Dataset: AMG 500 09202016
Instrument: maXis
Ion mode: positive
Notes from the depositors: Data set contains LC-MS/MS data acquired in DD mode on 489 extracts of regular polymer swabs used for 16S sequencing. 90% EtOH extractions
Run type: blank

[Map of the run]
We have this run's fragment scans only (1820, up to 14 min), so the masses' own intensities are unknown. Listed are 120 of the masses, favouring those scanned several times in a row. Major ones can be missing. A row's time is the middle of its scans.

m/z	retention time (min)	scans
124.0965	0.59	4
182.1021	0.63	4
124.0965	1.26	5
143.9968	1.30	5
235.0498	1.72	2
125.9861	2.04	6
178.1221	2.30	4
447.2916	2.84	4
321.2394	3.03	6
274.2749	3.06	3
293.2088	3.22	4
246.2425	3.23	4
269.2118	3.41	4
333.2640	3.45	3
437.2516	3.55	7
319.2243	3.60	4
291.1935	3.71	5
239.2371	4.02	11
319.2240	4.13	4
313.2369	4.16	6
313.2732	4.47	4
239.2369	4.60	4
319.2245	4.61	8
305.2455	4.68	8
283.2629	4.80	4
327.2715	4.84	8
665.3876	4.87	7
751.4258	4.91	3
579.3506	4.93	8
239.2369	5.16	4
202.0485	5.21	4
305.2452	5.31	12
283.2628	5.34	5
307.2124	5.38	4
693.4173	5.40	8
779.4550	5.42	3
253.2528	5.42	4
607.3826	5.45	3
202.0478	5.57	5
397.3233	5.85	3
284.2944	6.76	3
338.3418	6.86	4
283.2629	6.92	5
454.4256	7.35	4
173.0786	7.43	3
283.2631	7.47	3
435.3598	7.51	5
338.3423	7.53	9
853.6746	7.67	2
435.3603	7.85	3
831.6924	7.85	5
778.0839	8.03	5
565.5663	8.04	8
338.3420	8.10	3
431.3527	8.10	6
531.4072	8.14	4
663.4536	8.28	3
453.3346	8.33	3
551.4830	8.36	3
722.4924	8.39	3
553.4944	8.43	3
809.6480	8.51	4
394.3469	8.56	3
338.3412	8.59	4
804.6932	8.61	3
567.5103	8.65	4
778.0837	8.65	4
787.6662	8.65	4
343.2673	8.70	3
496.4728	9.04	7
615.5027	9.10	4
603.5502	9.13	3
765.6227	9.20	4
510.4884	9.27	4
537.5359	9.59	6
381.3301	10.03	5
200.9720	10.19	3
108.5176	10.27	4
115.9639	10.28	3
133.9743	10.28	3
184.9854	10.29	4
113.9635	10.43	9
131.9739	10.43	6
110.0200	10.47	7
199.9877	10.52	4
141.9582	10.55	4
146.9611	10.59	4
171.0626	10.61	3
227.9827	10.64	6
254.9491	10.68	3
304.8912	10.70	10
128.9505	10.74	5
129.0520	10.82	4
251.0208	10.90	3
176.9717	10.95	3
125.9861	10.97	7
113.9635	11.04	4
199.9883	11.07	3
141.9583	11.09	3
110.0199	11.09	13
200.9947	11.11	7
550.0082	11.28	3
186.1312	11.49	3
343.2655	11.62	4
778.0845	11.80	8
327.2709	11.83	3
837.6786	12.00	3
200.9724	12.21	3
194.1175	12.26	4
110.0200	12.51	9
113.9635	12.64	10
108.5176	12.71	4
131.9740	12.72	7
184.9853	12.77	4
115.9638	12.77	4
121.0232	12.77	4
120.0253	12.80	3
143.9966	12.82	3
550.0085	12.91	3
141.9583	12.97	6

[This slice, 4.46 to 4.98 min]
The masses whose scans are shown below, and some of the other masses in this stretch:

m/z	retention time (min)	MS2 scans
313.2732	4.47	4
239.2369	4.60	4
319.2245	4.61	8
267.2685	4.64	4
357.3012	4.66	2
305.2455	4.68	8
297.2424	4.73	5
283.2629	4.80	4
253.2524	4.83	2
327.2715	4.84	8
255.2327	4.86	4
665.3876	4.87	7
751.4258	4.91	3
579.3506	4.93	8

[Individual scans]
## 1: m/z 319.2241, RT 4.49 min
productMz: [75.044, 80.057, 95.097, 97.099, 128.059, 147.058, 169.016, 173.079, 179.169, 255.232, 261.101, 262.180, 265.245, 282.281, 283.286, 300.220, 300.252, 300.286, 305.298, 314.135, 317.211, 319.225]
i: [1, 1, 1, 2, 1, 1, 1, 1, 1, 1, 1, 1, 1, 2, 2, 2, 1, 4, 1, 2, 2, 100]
Low-mass fragments fit 75.044 C3H7O2+.

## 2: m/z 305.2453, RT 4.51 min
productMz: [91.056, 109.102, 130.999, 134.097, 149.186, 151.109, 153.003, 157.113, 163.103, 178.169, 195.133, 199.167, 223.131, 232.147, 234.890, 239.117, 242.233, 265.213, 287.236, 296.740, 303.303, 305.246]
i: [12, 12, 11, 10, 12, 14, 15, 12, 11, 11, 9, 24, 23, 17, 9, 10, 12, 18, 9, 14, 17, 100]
Precursor loses H2O to 287.236. Low-mass fragments fit 109.102 C8H13+.

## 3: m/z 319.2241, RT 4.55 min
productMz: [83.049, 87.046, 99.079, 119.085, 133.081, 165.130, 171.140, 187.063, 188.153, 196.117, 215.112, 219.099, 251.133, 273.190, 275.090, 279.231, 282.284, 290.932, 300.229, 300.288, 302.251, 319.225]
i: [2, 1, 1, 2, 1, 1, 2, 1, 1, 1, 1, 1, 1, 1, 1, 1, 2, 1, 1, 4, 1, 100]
Low-mass fragments fit 119.085 C9H11+.

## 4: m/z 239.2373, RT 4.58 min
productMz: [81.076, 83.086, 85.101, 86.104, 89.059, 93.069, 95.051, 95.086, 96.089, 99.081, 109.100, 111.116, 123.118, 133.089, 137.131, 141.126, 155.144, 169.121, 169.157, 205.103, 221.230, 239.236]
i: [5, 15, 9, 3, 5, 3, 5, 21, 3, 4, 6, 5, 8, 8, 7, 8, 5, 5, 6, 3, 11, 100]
Composition C16H31O+; not identified further.

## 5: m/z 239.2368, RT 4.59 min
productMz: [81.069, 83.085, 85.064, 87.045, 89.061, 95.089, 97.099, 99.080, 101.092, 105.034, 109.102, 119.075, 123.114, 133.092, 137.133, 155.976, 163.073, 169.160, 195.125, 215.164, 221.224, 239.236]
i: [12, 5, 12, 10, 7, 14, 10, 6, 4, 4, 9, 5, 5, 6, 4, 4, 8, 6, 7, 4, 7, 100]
Best ion formula, uncertain: C16H31O+.

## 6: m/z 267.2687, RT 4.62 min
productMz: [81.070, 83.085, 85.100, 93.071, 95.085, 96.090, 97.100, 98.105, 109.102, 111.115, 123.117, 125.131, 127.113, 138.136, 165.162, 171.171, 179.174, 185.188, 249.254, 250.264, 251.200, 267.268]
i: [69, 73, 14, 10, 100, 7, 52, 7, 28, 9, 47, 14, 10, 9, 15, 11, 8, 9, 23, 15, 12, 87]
Composition C18H35O+; not identified further.
Annotated peaks: 267.268 C18H35O+ precursor; 125.131 C9H17+; 123.117 C9H15+; 109.102 C8H13+; 97.100 C7H13+; 95.085 C7H11+; 93.071 C7H9+; 85.100 C6H13+; 83.085 C6H11+; 81.070 C6H9+

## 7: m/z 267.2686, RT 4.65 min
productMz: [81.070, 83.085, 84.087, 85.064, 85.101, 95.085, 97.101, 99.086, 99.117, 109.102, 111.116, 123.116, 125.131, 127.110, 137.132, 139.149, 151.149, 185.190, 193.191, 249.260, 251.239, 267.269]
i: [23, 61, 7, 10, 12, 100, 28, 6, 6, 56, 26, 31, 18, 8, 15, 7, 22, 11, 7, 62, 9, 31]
Composition C18H35O+; not identified further.
Annotated peaks: 267.269 C18H35O+ precursor; 185.190 C12H25O+ (C6H10 lost); 151.149 C11H19+; 137.132 C10H17+; 123.116 C9H15+; 111.116 C8H15+; 109.102 C8H13+; 99.117 C7H15+; 97.101 C7H13+; 95.085 C7H11+; 85.101 C6H13+; 85.064 C5H9O+; 83.085 C6H11+; 81.070 C6H9+

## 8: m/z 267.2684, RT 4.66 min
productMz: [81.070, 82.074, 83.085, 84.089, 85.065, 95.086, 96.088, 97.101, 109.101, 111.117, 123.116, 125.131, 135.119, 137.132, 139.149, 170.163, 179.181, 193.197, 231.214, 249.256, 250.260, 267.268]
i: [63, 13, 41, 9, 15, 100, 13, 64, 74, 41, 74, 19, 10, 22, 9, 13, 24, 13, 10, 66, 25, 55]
Composition C18H35O+; not identified further.
Annotated peaks: 267.268 C18H35O+ precursor; 249.256 C18H33+ (H2O lost); 139.149 C10H19+; 137.132 C10H17+; 123.116 C9H15+; 111.117 C8H15+; 109.101 C8H13+; 97.101 C7H13+; 95.086 C7H11+; 85.065 C5H9O+; 83.085 C6H11+; 81.070 C6H9+

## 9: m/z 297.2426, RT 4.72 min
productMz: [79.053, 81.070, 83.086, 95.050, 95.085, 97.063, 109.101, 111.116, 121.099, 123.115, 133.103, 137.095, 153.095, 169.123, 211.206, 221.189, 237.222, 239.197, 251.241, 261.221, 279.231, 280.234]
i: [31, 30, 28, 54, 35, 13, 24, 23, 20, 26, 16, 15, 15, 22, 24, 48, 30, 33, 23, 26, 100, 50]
Composition C18H33O3+; not identified further.
Annotated peaks: 279.231 C18H31O2+ (H2O lost); 261.221 C18H29O+ (2 H2O lost); 237.222 C16H29O+ (C2H4O2 lost); 221.189 C15H25O+ (C3H8O2 lost); 211.206 C14H27O+ (C4H6O2 lost); 169.123 C10H17O2+; 111.116 C8H15+; 109.101 C8H13+; 95.085 C7H11+; 95.050 C6H7O+; 83.086 C6H11+; 81.070 C6H9+; 79.053 C6H7+

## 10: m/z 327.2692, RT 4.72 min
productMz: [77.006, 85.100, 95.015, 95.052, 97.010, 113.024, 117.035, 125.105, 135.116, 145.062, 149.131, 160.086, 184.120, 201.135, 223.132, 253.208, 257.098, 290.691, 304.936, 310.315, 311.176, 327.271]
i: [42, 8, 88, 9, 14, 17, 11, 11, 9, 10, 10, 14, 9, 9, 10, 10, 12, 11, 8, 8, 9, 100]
Low-mass fragments fit 135.116 C10H15+, 85.100 C6H13+.

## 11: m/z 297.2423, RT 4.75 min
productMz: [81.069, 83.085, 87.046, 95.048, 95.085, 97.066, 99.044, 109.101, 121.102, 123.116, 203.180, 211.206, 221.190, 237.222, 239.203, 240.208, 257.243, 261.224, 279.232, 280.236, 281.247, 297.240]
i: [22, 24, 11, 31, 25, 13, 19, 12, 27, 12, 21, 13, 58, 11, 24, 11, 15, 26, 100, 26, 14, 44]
Composition C18H33O3+; not identified further.
Annotated peaks: 297.240 C18H33O3+ precursor; 279.232 C18H31O2+ (H2O lost); 237.222 C16H29O+ (C2H4O2 lost); 221.190 C15H25O+ (C3H8O2 lost); 211.206 C14H27O+ (C4H6O2 lost); 203.180 C15H23+; 123.116 C9H15+; 121.102 C9H13+; 109.101 C8H13+; 99.044 C5H7O2+; 95.085 C7H11+; 95.048 C6H7O+; 83.085 C6H11+

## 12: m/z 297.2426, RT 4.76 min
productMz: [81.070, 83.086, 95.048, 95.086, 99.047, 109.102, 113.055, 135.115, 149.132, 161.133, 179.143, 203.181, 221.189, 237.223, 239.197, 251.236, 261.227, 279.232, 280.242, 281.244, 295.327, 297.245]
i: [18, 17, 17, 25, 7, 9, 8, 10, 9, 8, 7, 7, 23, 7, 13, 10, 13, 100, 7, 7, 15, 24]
Composition C18H33O3+; not identified further.
Annotated peaks: 297.245 C18H33O3+ precursor; 279.232 C18H31O2+ (H2O lost); 251.236 C17H31O+ (CH2O2 lost); 221.189 C15H25O+ (C3H8O2 lost); 179.143 C12H19O+; 161.133 C12H17+; 149.132 C11H17+; 109.102 C8H13+; 95.086 C7H11+; 83.086 C6H11+; 81.070 C6H9+

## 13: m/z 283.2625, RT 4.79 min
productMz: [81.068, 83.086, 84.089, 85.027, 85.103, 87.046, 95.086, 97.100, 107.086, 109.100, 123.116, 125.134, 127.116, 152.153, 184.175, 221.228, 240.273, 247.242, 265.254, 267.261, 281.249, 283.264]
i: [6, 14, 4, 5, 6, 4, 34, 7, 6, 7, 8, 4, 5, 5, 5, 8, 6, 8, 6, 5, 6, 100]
Ion C18H35O2+, likely [M+H]+ of C18H34O2; structure open.
Annotated peaks: 283.264 C18H35O2+ precursor; 265.254 C18H33O+ (H2O lost); 247.242 C18H31+ (2 H2O lost); 221.228 C16H29+ (C2H6O2 lost); 123.116 C9H15+; 107.086 C8H11+; 97.100 C7H13+; 95.086 C7H11+; 85.027 C4H5O2+; 83.086 C6H11+

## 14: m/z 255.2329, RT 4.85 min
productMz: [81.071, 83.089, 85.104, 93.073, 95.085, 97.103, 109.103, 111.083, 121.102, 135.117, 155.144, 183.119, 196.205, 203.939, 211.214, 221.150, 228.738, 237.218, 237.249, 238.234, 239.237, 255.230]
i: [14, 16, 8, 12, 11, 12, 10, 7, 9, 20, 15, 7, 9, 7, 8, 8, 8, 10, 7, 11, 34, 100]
Best ion formula, uncertain: C16H31O2+.

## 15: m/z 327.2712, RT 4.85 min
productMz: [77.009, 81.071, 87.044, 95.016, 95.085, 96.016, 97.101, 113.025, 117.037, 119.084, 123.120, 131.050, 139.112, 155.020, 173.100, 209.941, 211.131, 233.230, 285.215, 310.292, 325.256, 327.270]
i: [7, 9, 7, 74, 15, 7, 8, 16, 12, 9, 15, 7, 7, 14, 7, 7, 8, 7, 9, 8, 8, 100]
Low-mass fragments fit 139.112 C9H15O+, 97.101 C7H13+, 95.085 C7H11+, 87.044 C4H7O2+.

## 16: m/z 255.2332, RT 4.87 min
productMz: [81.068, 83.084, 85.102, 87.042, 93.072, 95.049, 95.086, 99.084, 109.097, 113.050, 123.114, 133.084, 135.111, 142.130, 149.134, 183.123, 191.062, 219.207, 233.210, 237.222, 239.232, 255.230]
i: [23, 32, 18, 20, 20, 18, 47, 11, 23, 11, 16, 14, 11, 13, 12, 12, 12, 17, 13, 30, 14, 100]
Best ion formula, uncertain: C16H31O2+. Some main peaks are unassigned, so the spectrum may be mixed.

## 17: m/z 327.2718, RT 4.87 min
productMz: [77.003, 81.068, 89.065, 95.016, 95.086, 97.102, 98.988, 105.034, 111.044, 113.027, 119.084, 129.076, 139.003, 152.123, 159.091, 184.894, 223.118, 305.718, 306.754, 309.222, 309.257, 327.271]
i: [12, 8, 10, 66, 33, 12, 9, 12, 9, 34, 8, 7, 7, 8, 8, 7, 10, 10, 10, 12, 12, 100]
Low-mass fragments fit 111.044 C6H7O2+, 97.102 C7H13+, 95.086 C7H11+.

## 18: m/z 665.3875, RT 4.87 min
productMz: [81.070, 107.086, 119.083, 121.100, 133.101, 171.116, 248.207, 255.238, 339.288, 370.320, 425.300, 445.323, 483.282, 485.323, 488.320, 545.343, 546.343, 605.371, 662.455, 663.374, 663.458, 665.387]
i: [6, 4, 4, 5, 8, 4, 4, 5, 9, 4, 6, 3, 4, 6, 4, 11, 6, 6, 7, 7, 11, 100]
Best ion formula, uncertain: C36H57O11+. This scan alone may not settle the call.

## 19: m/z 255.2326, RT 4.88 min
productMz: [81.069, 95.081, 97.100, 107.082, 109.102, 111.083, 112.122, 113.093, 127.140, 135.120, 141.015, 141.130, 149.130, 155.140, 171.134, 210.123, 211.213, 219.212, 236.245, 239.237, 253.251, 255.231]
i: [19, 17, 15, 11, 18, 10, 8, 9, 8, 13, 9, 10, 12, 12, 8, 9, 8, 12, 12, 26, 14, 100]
Composition C16H31O2+; not identified further.

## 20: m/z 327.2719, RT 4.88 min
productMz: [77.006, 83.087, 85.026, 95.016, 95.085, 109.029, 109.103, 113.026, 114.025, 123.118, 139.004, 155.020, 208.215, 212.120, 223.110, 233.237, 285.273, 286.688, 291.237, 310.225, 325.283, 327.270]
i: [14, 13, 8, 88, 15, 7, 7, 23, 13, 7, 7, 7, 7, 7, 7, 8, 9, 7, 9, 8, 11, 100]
Low-mass fragments fit 123.118 C9H15+, 109.029 C6H5O2+, 95.085 C7H11+.

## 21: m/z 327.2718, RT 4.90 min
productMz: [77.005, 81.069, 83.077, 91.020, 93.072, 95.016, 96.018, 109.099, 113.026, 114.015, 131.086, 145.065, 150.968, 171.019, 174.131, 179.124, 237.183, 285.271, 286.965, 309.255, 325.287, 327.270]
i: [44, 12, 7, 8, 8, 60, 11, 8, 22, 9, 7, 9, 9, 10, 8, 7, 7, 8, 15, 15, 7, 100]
Low-mass fragments fit 81.069 C6H9+.

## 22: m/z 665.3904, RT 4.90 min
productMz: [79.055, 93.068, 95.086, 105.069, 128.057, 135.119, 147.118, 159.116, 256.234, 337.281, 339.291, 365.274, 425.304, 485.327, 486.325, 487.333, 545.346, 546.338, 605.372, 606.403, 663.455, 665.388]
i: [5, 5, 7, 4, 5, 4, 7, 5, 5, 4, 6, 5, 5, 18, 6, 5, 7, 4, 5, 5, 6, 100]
Best ion formula, uncertain: C36H57O11+.

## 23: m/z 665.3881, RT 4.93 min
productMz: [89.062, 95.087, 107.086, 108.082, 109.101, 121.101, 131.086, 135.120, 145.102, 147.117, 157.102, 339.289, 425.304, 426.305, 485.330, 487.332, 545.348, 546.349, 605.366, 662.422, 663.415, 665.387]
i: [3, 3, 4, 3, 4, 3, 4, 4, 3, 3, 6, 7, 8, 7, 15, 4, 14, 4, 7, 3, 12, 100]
Best ion formula, uncertain: C36H57O11+.
Chance of each structure for C36H56O11 [M+H]+: CC(=O)OC1CC2C(=O)OCC3C(CCC4(C)C(C(C)C(OC(C)=O)C(OC(C)=O)C(C)C(C)(C)O)CCC34)C2(C)CC1OC(C)=O, p=0.18; CC(=O)OC1CC2C(=O)OCC3C(CCC4(C)C(C(C)C(OC(C)=O)C(OC(C)=O)C(C)C(C)C)CCC34O)C2(C)CC1OC(C)=O, p=0.04; something else, p=0.78
Annotated peaks: 665.387 C36H57O11+ precursor; 605.366 C34H53O9+ (C2H4O2 lost); 545.348 C32H49O7+; 485.330 C23H49O10+; 425.304 C28H41O3+; 339.289 C21H39O3+; 157.102 C12H13+; 147.117 C11H15+; 145.102 C11H13+; 131.086 C10H11+; 121.101 C9H13+; 109.101 C8H13+; 107.086 C8H11+

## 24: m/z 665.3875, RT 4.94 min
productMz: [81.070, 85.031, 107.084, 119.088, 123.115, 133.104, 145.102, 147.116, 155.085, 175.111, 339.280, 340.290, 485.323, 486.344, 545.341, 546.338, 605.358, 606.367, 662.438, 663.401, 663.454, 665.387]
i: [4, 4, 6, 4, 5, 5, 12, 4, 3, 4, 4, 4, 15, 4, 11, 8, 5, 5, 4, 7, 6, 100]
Best ion formula, uncertain: C36H57O11+.

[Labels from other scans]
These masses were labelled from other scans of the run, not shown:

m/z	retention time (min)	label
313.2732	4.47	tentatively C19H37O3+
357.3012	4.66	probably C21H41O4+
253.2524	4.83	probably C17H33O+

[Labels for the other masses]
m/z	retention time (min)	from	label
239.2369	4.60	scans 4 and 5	probably C16H31O+
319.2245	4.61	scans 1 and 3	no label
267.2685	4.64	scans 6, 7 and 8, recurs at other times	C18H35O+ (perhaps background, or a peak's tail)
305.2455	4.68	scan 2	no label
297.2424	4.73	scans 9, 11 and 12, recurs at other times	C18H33O3+ (perhaps background, or a peak's tail)
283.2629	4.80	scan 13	probably C18H34O2 [M+H]+
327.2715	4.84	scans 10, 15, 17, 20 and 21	no label
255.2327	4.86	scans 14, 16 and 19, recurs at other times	tentatively C16H31O2+ (perhaps background, or a peak's tail)
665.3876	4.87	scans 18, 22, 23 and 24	tentatively C36H57O11+
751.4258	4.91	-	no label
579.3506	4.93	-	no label